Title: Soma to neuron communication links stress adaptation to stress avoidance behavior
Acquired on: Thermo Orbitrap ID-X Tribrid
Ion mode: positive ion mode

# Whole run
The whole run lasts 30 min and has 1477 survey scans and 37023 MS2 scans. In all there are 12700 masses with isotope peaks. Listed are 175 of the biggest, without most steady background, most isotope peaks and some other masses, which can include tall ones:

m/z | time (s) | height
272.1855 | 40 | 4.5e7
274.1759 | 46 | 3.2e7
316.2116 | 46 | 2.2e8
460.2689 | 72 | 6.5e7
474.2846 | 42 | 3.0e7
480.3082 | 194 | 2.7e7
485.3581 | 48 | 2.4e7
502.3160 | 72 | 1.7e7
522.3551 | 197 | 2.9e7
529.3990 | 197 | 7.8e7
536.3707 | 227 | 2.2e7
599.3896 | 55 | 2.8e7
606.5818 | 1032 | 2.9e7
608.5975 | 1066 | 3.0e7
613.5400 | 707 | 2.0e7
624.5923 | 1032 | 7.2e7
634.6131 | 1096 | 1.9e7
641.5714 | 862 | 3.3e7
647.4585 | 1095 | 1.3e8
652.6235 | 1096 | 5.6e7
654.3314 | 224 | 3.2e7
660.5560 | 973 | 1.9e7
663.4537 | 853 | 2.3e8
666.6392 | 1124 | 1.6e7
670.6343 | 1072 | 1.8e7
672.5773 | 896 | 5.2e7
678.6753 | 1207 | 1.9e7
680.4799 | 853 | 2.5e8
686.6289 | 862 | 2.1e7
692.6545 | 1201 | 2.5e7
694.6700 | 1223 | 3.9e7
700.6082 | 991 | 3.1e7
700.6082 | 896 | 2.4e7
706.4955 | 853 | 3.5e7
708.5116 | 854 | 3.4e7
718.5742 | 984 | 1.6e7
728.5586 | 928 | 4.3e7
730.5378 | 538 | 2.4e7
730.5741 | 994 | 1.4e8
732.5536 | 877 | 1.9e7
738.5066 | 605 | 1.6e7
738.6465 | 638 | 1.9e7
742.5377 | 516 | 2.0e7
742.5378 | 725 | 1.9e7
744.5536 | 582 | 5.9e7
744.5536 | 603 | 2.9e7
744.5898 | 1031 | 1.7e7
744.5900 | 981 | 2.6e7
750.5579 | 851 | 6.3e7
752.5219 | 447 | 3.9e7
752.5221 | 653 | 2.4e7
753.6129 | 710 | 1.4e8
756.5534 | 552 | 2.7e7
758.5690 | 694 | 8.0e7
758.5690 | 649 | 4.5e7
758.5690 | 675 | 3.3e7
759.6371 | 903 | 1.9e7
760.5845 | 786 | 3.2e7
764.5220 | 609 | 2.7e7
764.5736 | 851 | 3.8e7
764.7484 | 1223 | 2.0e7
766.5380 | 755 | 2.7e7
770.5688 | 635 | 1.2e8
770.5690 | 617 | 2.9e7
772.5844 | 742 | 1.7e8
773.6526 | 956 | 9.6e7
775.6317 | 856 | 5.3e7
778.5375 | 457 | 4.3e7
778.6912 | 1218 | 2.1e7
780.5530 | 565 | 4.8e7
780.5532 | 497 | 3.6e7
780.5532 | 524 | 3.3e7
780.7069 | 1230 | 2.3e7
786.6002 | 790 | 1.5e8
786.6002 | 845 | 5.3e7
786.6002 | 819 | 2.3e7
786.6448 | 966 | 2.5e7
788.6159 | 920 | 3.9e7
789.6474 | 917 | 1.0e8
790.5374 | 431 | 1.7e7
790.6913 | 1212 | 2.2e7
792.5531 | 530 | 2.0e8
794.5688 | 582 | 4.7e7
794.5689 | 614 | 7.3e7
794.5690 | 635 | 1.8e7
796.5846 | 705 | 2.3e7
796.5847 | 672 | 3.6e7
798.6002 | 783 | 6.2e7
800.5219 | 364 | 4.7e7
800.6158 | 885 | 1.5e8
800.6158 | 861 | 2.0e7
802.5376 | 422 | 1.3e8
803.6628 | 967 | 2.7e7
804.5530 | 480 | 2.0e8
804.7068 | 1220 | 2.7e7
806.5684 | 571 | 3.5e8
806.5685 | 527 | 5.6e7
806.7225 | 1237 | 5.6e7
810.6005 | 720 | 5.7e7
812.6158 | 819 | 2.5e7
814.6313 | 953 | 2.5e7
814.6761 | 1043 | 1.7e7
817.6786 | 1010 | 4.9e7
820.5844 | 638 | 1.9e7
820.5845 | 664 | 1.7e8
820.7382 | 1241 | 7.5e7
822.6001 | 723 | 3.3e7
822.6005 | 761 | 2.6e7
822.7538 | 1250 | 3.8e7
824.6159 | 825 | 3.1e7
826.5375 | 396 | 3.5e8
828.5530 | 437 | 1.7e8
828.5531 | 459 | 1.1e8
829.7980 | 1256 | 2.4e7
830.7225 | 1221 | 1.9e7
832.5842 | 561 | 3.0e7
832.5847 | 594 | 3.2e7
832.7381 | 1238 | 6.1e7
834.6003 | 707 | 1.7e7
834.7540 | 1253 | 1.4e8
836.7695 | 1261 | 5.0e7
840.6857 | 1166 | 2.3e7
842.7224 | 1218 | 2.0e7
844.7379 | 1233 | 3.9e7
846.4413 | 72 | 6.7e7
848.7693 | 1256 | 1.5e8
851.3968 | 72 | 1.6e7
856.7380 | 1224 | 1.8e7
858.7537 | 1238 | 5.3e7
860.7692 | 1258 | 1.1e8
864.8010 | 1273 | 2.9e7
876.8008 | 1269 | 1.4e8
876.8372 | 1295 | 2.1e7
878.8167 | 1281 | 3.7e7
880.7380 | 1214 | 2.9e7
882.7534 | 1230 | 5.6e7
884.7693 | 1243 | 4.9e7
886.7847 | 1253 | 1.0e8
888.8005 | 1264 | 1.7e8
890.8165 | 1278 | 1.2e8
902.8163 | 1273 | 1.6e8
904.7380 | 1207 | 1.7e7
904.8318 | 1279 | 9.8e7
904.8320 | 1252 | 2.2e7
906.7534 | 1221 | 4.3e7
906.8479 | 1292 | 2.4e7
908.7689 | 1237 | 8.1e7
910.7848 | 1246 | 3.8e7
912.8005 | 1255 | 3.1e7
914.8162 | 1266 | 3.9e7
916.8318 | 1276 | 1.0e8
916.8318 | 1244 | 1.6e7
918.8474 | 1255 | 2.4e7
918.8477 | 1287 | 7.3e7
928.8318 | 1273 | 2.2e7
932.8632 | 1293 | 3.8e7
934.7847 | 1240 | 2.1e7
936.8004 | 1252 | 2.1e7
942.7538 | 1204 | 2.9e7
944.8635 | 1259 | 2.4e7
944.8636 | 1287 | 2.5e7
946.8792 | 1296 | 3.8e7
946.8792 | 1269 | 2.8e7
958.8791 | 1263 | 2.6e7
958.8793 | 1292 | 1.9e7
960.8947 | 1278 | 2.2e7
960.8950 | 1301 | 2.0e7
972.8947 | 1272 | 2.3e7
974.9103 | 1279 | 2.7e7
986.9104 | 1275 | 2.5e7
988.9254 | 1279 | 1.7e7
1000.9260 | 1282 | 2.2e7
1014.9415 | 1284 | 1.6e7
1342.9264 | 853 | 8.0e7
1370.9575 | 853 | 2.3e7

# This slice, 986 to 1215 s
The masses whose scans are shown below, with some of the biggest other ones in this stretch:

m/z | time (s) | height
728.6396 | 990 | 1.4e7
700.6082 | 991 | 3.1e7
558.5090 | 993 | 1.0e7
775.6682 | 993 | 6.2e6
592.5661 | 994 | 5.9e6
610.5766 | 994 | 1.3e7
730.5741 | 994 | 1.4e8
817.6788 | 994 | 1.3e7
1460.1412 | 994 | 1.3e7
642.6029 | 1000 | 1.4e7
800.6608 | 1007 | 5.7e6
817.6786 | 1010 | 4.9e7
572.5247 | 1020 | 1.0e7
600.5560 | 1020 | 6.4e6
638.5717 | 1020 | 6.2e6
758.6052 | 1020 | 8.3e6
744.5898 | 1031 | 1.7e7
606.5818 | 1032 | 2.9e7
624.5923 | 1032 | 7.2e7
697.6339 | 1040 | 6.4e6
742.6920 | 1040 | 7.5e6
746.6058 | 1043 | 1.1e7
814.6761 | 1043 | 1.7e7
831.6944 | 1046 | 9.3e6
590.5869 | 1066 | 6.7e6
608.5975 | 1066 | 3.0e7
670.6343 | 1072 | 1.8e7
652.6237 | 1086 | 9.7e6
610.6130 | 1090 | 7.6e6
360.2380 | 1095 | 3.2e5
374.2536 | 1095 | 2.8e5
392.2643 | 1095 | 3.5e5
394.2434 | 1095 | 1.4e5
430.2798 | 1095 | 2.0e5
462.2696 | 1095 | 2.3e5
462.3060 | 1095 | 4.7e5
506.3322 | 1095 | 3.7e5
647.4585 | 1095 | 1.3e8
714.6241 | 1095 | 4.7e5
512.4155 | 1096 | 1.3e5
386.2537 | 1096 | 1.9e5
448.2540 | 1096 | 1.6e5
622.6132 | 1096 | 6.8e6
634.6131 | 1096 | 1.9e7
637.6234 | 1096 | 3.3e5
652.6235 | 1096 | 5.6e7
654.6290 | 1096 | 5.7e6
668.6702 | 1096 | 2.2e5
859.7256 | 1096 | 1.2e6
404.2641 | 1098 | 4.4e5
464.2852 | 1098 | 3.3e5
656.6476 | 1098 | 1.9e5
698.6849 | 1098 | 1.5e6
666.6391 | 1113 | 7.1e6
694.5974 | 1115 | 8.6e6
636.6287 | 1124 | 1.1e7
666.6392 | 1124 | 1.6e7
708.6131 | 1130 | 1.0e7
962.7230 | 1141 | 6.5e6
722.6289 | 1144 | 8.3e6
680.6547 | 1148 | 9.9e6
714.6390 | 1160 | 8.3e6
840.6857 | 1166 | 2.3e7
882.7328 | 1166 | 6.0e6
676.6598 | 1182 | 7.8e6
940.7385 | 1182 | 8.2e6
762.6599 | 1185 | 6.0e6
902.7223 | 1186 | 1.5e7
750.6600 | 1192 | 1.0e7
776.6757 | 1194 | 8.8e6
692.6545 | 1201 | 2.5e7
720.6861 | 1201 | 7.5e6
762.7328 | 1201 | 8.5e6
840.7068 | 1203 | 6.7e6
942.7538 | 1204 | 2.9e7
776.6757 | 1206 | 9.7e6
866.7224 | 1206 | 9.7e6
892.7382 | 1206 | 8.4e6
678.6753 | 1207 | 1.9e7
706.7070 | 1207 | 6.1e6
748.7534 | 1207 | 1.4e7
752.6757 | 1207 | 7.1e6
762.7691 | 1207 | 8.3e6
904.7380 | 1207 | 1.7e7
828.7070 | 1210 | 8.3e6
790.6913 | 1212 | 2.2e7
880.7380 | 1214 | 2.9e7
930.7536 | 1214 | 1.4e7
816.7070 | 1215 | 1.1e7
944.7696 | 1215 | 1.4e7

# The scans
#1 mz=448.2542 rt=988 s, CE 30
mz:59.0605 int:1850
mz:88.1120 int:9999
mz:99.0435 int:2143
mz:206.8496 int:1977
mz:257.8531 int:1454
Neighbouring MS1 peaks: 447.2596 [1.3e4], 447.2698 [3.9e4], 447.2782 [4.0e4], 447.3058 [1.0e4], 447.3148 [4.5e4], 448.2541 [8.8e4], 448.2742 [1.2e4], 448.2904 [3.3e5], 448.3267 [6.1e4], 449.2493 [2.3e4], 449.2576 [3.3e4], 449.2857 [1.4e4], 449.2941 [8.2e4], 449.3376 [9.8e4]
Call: Small ions: 99.0435 C5H7O2+, 88.1120 C5H14N+, 59.0605 C2H7N2+. The spectrum may be mixed.

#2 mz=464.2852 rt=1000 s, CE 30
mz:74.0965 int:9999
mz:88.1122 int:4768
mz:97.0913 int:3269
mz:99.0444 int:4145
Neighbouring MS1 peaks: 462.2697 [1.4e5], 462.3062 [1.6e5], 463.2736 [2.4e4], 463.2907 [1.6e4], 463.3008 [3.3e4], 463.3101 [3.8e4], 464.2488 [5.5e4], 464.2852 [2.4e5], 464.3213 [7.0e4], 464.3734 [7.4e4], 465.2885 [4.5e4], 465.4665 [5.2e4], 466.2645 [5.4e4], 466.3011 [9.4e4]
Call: Ion formula probably C22H42NO9+. This ion alone may not settle the call. (p = 0.69).
Assigned peaks:
- 74.0965 = C4H12N+
- 88.1122 = C5H14N+
- 99.0444 = C5H7O2+

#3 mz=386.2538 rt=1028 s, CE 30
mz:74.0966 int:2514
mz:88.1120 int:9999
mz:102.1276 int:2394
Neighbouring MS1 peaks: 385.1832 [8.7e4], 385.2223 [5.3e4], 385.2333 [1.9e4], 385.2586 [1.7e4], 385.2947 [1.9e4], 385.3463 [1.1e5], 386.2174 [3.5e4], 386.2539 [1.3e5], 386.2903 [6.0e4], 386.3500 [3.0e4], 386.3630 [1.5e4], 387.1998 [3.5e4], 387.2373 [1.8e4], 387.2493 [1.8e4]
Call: Ion formula probably C20H36NO6+. (p = 0.62) The spectrum may be mixed.
Assigned peaks:
- 74.0966 = C4H12N+
- 88.1120 = C5H14N+
- 102.1276 = C6H16N+

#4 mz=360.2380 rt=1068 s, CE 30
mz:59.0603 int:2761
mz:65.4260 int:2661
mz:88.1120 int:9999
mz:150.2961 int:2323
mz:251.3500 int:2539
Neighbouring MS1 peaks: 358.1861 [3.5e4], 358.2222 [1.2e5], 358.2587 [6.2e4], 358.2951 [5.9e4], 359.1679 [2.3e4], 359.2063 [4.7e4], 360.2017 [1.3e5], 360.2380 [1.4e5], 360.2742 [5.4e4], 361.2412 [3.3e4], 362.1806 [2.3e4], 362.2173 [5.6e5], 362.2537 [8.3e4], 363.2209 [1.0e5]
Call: Ion formula probably C18H34NO6+. This scan alone may not settle the call. Much of the strong signal is not assigned to this ion. The spectrum may be mixed.

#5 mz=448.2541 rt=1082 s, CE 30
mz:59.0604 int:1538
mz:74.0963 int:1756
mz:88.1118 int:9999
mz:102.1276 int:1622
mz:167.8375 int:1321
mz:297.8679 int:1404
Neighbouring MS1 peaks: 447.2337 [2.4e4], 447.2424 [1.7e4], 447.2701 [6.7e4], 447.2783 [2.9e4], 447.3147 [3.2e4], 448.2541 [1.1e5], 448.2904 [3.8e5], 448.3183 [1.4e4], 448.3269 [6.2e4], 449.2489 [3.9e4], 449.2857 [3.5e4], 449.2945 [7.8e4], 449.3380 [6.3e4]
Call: Small ions: 102.1276 C6H16N+, 88.1118 C5H14N+, 74.0963 C4H12N+, 59.0604 C2H7N2+. The spectrum may be mixed.

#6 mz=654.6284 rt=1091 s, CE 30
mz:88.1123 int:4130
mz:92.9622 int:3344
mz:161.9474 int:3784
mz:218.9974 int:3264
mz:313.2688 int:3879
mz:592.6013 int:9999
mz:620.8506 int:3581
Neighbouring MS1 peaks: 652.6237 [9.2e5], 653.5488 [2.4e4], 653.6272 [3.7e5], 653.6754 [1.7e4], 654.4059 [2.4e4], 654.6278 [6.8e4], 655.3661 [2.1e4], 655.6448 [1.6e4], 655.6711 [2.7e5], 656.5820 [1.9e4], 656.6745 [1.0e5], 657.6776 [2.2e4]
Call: Reads as inorganic or metal-containing ion. (p = 0.65)

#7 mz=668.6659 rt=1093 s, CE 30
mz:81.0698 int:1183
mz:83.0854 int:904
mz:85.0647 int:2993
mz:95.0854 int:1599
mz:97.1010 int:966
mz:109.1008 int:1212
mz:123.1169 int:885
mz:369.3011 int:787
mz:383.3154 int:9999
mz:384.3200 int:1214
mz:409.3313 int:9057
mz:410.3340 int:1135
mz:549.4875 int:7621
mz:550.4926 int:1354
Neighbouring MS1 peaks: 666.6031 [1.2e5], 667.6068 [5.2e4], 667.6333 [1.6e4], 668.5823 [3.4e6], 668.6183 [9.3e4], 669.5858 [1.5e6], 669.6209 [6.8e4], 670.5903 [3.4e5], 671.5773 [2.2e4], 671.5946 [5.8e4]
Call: Small ions: 123.1169 C9H15+, 109.1008 C8H13+, 97.1010 C7H13+, 95.0854 C7H11+, 85.0647 C5H9O+, 83.0854 C6H11+, 81.0698 C6H9+. The spectrum may be mixed.

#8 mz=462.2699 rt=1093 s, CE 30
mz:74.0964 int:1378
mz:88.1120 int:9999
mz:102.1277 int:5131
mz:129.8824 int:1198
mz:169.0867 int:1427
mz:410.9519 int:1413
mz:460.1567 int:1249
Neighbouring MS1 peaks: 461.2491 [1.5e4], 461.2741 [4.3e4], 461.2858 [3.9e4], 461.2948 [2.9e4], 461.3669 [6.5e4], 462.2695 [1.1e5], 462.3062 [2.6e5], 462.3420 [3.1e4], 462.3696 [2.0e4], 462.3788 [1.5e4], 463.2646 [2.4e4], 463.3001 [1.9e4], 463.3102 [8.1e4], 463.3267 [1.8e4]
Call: Small ions: 102.1277 C6H16N+, 88.1120 C5H14N+, 74.0964 C4H12N+. The spectrum may be mixed.

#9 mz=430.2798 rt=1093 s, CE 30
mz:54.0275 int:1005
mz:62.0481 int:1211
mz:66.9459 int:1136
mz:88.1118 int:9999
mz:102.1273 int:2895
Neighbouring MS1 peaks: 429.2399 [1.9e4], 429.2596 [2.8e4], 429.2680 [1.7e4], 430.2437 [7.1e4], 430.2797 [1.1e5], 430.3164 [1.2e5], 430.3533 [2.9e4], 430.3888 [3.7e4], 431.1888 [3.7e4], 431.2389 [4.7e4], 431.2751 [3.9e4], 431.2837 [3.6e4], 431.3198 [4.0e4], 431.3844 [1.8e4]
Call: Small ions: 102.1273 C6H16N+, 88.1118 C5H14N+. The spectrum may be mixed.

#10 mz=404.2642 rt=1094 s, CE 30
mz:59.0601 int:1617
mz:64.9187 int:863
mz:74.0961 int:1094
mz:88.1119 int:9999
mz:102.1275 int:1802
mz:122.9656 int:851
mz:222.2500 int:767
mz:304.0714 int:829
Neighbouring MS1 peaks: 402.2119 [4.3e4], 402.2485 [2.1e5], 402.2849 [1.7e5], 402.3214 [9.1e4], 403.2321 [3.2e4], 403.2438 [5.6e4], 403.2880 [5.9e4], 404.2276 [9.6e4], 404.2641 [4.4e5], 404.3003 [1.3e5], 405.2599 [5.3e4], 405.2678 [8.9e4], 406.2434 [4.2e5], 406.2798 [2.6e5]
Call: Ion formula probably C20H38NO7+. This scan alone may not settle the call. (p = 0.83).
Assigned peaks:
- 74.0961 = C4H12N+
- 88.1119 = C5H14N+
- 102.1275 = C6H16N+

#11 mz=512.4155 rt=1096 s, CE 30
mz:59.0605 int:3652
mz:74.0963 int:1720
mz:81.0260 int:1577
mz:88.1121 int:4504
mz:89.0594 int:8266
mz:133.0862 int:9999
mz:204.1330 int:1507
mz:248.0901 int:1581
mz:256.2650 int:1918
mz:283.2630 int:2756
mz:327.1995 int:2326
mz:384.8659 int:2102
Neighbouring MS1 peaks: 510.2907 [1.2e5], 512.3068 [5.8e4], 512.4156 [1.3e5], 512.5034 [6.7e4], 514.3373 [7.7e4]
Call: Ion formula probably C26H58NO8+. (p = 0.61).
Assigned peaks:
- 89.0594 = C4H9O2+
- 133.0862 = C6H13O3+

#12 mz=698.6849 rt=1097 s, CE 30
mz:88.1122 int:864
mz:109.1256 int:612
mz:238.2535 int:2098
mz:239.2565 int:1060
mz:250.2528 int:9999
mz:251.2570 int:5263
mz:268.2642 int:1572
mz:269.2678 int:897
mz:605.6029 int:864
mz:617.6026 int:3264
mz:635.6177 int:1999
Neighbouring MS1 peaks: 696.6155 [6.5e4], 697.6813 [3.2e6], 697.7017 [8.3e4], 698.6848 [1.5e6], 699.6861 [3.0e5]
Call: Ion formula probably C43H89N2O4+. The selected precursor is its M+1 isotope peak.

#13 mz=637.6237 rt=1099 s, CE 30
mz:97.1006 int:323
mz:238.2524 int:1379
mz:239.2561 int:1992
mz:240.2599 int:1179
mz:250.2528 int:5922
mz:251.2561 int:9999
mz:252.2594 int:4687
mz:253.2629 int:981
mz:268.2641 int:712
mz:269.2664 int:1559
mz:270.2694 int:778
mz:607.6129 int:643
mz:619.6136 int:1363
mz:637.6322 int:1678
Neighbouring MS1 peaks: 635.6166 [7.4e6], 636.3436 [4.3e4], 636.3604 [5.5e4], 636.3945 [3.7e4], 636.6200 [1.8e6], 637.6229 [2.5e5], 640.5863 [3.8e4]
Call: Ion formula probably C40H81N2O3+. Much of the strong signal is not assigned to this ion.

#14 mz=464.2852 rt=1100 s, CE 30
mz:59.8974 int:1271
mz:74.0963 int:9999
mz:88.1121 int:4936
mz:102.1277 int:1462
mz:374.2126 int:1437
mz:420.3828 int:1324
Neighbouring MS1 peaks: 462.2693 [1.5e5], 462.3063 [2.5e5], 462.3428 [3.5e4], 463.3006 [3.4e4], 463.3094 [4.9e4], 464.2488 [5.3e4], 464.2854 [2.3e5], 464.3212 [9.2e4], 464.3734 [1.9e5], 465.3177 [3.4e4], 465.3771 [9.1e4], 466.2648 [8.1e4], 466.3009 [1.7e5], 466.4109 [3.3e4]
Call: Ion formula probably C22H42NO9+. This ion alone may not settle the call. (p = 0.80) The spectrum may be mixed.
Assigned peaks:
- 74.0963 = C4H12N+
- 88.1121 = C5H14N+
- 102.1277 = C6H16N+

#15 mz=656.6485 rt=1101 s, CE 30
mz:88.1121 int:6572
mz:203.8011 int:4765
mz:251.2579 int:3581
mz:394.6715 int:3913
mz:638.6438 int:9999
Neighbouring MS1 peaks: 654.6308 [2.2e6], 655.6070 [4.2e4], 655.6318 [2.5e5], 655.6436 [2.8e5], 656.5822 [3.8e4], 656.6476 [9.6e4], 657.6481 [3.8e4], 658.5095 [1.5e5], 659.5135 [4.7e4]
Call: Reads as inorganic or metal-containing ion. (p = 0.65)

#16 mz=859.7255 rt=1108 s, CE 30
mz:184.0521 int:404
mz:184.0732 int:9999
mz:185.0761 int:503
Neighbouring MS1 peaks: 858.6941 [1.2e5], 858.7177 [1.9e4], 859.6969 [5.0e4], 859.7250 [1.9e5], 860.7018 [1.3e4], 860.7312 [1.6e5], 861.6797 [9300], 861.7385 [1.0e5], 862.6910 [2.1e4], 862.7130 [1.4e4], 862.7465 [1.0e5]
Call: A weak lead: SM 44:1;O3, C49H99N2O7P, [M+H]+. (p = 0.65).
Assigned peaks:
- 184.0732 = C5H15NO4P+

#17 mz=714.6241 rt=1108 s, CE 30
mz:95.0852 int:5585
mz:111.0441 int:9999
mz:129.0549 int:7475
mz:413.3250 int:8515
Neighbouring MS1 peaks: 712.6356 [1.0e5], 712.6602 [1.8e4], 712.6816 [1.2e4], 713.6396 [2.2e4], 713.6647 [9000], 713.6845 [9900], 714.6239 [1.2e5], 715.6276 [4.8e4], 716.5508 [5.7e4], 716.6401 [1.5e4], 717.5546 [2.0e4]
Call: C42H84NO7+; most likely C42H80O7 as [M+NH4]+. No structure assigned. (p = 0.77).
Assigned peaks:
- 95.0852 = C7H11+
- 111.0441 = C6H7O2+
- 129.0549 = C6H9O3+
- 413.3250 = C24H45O5+

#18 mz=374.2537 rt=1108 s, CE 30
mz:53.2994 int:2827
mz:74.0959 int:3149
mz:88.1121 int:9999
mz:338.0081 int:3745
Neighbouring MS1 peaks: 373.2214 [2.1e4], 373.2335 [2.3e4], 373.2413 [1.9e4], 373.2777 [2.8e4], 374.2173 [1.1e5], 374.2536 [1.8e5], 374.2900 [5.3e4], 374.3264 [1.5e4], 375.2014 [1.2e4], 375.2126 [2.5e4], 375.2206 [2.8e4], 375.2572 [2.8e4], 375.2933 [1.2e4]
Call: Ion formula probably C19H36NO6+. This scan alone may not settle the call. (p = 0.88) The spectrum may be mixed.
Assigned peaks:
- 74.0959 = C4H12N+
- 88.1121 = C5H14N+

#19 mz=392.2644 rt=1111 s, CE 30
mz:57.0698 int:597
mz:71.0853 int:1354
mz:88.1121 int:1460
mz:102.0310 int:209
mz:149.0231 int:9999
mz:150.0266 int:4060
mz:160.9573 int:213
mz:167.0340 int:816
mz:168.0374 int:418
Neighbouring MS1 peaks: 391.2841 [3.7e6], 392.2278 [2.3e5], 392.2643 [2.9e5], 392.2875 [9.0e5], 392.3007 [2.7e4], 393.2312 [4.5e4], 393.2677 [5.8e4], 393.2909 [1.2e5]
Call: Ion formula probably C19H38NO7+. This ion alone may not settle the call. (p = 0.73) The spectrum may be mixed.
Assigned peaks:
- 57.0698 = C4H9+
- 71.0853 = C5H11+
- 88.1121 = C5H14N+
- 149.0231 = C8H5O3+
- 167.0340 = C8H7O4+

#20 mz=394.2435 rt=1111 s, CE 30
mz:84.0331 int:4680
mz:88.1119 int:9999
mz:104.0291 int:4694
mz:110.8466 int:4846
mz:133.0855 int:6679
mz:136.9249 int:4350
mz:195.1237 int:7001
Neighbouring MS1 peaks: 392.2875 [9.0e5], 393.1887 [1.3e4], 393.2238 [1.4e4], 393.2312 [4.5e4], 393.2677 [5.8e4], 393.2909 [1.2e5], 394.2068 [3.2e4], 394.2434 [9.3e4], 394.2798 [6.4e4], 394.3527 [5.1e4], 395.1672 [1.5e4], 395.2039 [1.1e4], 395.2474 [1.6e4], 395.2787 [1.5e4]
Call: Ion formula probably C18H36NO8+. This ion alone may not settle the call. The spectrum may be mixed.

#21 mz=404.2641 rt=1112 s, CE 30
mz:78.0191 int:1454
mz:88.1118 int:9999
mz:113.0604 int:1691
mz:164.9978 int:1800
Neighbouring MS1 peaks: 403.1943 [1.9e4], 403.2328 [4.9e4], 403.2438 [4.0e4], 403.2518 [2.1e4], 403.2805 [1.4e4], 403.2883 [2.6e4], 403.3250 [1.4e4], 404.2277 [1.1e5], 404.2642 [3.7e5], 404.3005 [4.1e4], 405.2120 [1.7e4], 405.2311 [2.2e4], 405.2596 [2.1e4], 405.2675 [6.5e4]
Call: Ion formula probably C20H38NO7+. This scan alone may not settle the call. (p = 0.84).
Assigned peaks:
- 78.0191 = CH4NO3+
- 88.1118 = C5H14N+
- 113.0604 = C6H9O2+

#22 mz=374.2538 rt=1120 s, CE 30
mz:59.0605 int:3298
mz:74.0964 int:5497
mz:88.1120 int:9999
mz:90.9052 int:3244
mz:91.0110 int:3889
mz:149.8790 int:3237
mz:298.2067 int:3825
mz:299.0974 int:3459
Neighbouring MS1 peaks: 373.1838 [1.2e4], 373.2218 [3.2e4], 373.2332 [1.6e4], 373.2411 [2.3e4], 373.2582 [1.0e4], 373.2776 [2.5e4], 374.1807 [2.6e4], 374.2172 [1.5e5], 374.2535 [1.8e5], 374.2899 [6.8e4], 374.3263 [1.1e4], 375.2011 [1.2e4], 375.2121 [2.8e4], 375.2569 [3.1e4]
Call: Ion formula probably C19H36NO6+. This scan alone may not settle the call. Much of the strong signal is not assigned to this ion. The spectrum may be mixed.

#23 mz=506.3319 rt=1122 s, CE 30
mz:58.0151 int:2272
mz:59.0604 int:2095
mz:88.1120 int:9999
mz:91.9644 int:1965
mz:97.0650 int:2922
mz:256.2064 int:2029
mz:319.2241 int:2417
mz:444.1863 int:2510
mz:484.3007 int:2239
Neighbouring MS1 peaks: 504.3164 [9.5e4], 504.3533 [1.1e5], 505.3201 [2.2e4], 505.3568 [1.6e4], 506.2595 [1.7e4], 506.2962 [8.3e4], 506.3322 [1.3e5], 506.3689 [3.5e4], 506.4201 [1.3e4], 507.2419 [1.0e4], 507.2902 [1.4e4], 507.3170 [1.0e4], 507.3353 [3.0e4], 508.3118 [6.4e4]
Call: Small ions: 97.0650 C6H9O+, 88.1120 C5H14N+, 59.0604 C2H7N2+. The spectrum may be mixed.

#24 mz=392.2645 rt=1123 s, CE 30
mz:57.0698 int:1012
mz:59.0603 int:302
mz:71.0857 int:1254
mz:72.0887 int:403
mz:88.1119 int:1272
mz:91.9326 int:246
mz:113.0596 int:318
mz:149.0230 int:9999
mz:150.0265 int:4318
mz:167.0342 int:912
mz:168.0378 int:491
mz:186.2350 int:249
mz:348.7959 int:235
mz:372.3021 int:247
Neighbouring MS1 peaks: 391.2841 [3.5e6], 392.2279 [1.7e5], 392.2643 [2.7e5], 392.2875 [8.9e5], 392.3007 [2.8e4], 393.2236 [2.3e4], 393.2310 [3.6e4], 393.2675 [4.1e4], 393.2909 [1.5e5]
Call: Ion formula probably C19H38NO7+. This ion alone may not settle the call. (p = 0.68) The spectrum may be mixed.
Assigned peaks:
- 57.0698 = C4H9+
- 71.0857 = C5H11+
- 88.1119 = C5H14N+
- 149.0230 = C8H5O3+
- 167.0342 = C8H7O4+

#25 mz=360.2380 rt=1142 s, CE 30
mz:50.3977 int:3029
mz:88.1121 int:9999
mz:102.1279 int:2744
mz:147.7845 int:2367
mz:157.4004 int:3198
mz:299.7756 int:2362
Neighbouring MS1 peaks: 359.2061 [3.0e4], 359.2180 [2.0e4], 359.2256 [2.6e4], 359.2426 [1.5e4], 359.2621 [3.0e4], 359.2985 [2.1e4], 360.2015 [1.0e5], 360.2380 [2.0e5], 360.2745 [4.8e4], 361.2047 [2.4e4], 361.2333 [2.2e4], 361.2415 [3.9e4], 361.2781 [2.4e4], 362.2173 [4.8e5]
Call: Ion formula probably C18H34NO6+. (p = 0.85).
Assigned peaks:
- 88.1121 = C5H14N+
- 102.1279 = C6H16N+

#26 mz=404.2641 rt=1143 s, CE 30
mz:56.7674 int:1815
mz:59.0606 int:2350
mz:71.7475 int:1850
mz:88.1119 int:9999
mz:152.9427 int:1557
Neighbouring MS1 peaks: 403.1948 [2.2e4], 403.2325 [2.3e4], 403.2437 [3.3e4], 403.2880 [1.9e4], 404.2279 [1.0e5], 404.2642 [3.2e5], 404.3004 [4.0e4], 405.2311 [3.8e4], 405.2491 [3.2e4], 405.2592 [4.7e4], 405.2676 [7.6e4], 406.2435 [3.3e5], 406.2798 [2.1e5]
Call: Ion formula probably C20H38NO7+. This scan alone may not settle the call. (p = 0.83).
Assigned peaks:
- 88.1119 = C5H14N+

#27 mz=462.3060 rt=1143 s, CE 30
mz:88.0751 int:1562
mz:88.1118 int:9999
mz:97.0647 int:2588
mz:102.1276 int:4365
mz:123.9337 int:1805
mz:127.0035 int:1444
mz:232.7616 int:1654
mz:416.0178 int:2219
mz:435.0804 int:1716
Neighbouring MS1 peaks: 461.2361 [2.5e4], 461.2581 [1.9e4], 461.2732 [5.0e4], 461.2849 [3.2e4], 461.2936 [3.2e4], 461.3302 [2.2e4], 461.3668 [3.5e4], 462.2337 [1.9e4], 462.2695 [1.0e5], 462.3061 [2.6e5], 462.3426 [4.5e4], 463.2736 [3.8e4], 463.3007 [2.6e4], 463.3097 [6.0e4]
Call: Candidate ion formulas, none certain: C23H44NO8+ 0.67. Under C23H44NO8+: fragments: 102.1276 C6H16N+, 97.0647 C6H9O+, 88.1118 C5H14N+, 88.0751 C4H10NO+.

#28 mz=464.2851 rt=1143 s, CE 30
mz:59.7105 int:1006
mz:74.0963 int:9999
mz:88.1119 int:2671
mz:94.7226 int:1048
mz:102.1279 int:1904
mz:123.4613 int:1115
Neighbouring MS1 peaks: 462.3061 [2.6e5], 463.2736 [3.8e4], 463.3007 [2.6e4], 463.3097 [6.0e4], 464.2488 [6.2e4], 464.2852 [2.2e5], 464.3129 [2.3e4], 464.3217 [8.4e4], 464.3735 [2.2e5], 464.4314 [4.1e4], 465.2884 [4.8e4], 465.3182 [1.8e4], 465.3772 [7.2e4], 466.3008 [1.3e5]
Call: Ion formula probably C22H42NO9+. This ion alone may not settle the call. (p = 0.81) The spectrum may be mixed.
Assigned peaks:
- 74.0963 = C4H12N+
- 88.1119 = C5H14N+
- 102.1279 = C6H16N+

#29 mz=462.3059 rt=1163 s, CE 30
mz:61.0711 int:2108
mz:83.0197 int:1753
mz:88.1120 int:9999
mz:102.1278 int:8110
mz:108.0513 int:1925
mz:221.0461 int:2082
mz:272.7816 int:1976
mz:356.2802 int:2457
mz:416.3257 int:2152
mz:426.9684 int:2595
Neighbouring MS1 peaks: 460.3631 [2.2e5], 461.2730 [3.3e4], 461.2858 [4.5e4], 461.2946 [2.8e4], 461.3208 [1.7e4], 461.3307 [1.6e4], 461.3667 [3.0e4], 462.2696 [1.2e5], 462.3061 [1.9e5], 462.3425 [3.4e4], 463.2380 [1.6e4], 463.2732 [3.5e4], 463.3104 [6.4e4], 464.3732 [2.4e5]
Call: Small ions: 102.1278 C6H16N+, 88.1120 C5H14N+. Candidate ion formulas, none certain: C23H44NO8+ 0.52.

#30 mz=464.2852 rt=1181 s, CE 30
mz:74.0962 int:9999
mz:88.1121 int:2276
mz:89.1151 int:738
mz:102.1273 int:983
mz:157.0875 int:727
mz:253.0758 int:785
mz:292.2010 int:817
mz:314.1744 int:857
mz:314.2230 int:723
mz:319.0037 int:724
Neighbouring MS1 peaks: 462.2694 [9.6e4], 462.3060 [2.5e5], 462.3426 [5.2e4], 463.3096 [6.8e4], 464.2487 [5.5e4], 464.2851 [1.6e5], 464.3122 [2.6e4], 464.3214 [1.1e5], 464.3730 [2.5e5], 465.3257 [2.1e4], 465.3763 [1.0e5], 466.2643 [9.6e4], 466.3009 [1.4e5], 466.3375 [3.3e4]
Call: Small ions: 102.1273 C6H16N+, 88.1121 C5H14N+, 74.0962 C4H12N+. The spectrum may be mixed.

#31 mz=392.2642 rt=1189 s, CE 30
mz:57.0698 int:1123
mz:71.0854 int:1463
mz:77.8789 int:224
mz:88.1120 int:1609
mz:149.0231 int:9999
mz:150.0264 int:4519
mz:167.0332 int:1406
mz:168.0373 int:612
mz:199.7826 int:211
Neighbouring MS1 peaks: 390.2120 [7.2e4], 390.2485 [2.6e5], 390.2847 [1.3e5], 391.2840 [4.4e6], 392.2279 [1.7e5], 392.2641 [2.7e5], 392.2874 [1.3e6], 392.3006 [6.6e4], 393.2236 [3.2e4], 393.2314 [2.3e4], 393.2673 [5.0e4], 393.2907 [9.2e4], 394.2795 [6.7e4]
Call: Ion formula probably C19H38NO7+. This ion alone may not settle the call. (p = 0.75) The spectrum may be mixed.
Assigned peaks:
- 57.0698 = C4H9+
- 71.0854 = C5H11+
- 88.1120 = C5H14N+
- 149.0231 = C8H5O3+
- 167.0332 = C8H7O4+

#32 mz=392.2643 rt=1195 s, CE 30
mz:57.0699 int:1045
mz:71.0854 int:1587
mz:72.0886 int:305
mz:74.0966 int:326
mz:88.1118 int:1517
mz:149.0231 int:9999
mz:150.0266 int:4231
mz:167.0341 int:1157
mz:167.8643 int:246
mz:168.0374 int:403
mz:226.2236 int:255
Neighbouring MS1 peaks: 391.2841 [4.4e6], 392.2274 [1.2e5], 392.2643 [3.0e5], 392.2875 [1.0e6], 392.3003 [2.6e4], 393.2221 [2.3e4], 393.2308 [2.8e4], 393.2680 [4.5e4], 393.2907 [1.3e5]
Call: Ion formula probably C19H38NO7+. This ion alone may not settle the call. (p = 0.67) The spectrum may be mixed.
Assigned peaks:
- 57.0699 = C4H9+
- 71.0854 = C5H11+
- 88.1118 = C5H14N+
- 149.0231 = C8H5O3+
- 167.0341 = C8H7O4+

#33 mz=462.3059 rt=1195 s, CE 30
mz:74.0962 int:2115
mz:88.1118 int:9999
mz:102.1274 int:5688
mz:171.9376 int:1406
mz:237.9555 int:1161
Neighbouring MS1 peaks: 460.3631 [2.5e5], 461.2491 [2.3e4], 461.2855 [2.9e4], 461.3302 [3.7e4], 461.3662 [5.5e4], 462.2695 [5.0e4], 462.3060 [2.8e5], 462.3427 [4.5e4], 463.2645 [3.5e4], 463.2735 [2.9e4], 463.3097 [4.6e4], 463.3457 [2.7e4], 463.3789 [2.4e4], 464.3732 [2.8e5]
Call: Small ions: 102.1274 C6H16N+, 88.1118 C5H14N+, 74.0962 C4H12N+. Candidate ion formulas, none certain: C23H44NO8+ 0.77.

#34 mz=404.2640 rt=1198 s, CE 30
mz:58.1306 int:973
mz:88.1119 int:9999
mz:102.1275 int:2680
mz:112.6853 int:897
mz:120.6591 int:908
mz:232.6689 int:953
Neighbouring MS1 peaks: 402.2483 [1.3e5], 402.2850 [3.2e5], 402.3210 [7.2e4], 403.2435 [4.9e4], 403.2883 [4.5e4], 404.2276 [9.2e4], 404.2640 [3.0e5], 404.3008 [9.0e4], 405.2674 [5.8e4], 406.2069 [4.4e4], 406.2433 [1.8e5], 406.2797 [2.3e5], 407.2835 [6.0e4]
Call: Ion formula probably C20H38NO7+. This ion alone may not settle the call. (p = 0.78).
Assigned peaks:
- 88.1119 = C5H14N+
- 102.1275 = C6H16N+

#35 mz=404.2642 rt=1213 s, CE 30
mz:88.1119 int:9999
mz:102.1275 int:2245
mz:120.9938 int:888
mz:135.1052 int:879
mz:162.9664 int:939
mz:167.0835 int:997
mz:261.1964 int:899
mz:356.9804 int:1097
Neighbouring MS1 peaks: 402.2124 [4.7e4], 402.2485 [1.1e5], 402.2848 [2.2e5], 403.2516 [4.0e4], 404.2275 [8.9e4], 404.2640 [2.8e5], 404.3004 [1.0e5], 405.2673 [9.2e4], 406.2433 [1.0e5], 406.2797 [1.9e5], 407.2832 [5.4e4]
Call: Ion formula probably C20H38NO7+. This scan alone may not settle the call. (p = 0.86).
Assigned peaks:
- 88.1119 = C5H14N+
- 102.1275 = C6H16N+

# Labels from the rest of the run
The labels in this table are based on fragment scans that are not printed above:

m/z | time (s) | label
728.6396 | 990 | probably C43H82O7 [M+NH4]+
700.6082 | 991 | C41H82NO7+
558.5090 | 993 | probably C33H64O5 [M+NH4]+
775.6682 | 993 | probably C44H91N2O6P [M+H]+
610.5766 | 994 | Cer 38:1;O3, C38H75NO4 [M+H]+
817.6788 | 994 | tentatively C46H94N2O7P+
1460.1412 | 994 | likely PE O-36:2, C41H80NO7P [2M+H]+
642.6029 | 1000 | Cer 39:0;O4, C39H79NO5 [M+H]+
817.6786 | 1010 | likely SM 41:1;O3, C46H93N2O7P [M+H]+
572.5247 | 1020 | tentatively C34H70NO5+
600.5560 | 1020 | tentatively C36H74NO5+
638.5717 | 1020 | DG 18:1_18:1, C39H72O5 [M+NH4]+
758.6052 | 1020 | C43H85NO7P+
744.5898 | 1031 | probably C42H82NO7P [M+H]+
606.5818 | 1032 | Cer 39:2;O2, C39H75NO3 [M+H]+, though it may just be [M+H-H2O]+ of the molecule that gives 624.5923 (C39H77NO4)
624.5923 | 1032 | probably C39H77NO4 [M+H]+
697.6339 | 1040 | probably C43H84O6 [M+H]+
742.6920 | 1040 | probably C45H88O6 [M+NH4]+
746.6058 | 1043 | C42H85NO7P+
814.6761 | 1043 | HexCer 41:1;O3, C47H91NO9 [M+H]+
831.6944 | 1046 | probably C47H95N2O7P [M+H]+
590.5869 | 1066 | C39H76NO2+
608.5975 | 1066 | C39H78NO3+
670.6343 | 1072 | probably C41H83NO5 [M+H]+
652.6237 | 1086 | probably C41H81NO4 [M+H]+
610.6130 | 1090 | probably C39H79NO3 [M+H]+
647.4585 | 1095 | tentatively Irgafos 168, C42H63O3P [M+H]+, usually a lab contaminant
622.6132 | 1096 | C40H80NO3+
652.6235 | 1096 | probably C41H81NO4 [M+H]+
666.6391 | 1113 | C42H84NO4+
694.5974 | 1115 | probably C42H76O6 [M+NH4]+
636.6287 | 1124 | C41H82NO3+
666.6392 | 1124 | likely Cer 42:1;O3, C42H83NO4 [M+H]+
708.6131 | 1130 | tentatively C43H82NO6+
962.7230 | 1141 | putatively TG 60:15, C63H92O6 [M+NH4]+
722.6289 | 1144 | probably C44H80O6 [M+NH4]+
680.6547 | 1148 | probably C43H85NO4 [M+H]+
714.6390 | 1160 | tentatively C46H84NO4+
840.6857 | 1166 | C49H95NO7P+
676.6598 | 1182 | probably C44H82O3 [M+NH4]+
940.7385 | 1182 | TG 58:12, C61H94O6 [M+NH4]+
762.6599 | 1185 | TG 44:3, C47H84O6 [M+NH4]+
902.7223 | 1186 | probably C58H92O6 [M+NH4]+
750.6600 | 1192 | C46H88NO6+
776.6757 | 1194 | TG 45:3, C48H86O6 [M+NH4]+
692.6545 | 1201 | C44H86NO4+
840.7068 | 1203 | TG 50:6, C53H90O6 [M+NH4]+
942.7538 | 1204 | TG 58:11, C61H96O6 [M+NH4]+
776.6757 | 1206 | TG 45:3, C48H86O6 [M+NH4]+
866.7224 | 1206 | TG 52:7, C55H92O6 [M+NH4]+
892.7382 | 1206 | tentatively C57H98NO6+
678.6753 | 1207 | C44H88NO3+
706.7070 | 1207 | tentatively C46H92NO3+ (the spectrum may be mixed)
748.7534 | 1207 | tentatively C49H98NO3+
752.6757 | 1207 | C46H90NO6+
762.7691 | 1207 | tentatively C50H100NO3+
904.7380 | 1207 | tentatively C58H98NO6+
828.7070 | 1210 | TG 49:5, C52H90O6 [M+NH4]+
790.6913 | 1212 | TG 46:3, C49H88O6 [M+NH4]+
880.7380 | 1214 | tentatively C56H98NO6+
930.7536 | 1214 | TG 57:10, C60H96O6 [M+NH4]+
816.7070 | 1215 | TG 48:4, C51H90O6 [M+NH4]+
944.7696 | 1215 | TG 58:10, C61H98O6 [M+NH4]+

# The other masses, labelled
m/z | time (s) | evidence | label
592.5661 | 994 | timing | probably [M+H-H2O]+ of the molecule that gives 610.5766 (Cer 38:1;O3)
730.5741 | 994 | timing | probably [M+H]+ of the molecule that gives 1460.1412 (likely PE O-36:2)
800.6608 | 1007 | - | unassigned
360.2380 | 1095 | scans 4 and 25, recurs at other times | tentatively C18H34NO6+ (the spectrum may be mixed) (perhaps background, or a peak's tail)
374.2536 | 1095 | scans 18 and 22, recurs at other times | tentatively C19H36NO6+ (the spectrum may be mixed) (perhaps background, or a peak's tail)
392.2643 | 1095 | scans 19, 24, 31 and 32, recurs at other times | tentatively C19H38NO7+ (the spectrum may be mixed) (perhaps background, or a peak's tail)
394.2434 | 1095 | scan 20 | tentatively C18H36NO8+ (the spectrum may be mixed)
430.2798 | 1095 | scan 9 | unassigned
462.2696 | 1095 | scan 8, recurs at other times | unassigned (perhaps background, or a peak's tail)
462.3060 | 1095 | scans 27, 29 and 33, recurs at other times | unassigned (perhaps background, or a peak's tail)
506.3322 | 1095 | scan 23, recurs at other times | unassigned (perhaps background, or a peak's tail)
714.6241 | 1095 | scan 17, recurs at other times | probably C42H80O7 [M+NH4]+ (perhaps background, or a peak's tail)
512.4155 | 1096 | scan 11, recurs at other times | tentatively C26H58NO8+ (perhaps background, or a peak's tail)
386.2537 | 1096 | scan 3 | tentatively C20H36NO6+ (the spectrum may be mixed)
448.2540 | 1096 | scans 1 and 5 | unassigned
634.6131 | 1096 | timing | probably [M+H-H2O]+ of the molecule that gives 652.6235 (C41H81NO4)
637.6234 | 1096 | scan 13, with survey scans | probably an isotope peak of 634.6131, and not the ion that its scan alone suggests
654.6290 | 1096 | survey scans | probably an isotope peak of 652.6235
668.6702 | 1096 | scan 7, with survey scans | probably an isotope peak of 667.6706
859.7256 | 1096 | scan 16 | tentatively SM 44:1;O3, C49H99N2O7P [M+H]+
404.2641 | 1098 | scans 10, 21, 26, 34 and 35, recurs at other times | tentatively C20H38NO7+ (perhaps background, or a peak's tail)
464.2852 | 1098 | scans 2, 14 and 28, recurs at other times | tentatively C22H42NO9+ (perhaps background, or a peak's tail)
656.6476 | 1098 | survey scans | probably an isotope peak of 652.6235
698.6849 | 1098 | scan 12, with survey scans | probably an isotope peak of 697.6814
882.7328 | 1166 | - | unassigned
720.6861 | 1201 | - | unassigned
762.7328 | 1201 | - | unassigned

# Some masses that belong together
- At 994 s, 2 masses probably come from one molecule, Cer 38:1;O3 (C38H75NO4): 610.5766 [M+H]+ and 592.5661 [M+H-H2O]+.
- At 994 s, 2 masses probably come from one molecule, likely PE O-36:2 (C41H80NO7P): 1460.1412 [2M+H]+ and 730.5741 [M+H]+.
- At 1096 s, 2 masses probably come from one molecule, C41H81NO4: 652.6235 [M+H]+ and 634.6131 [M+H-H2O]+.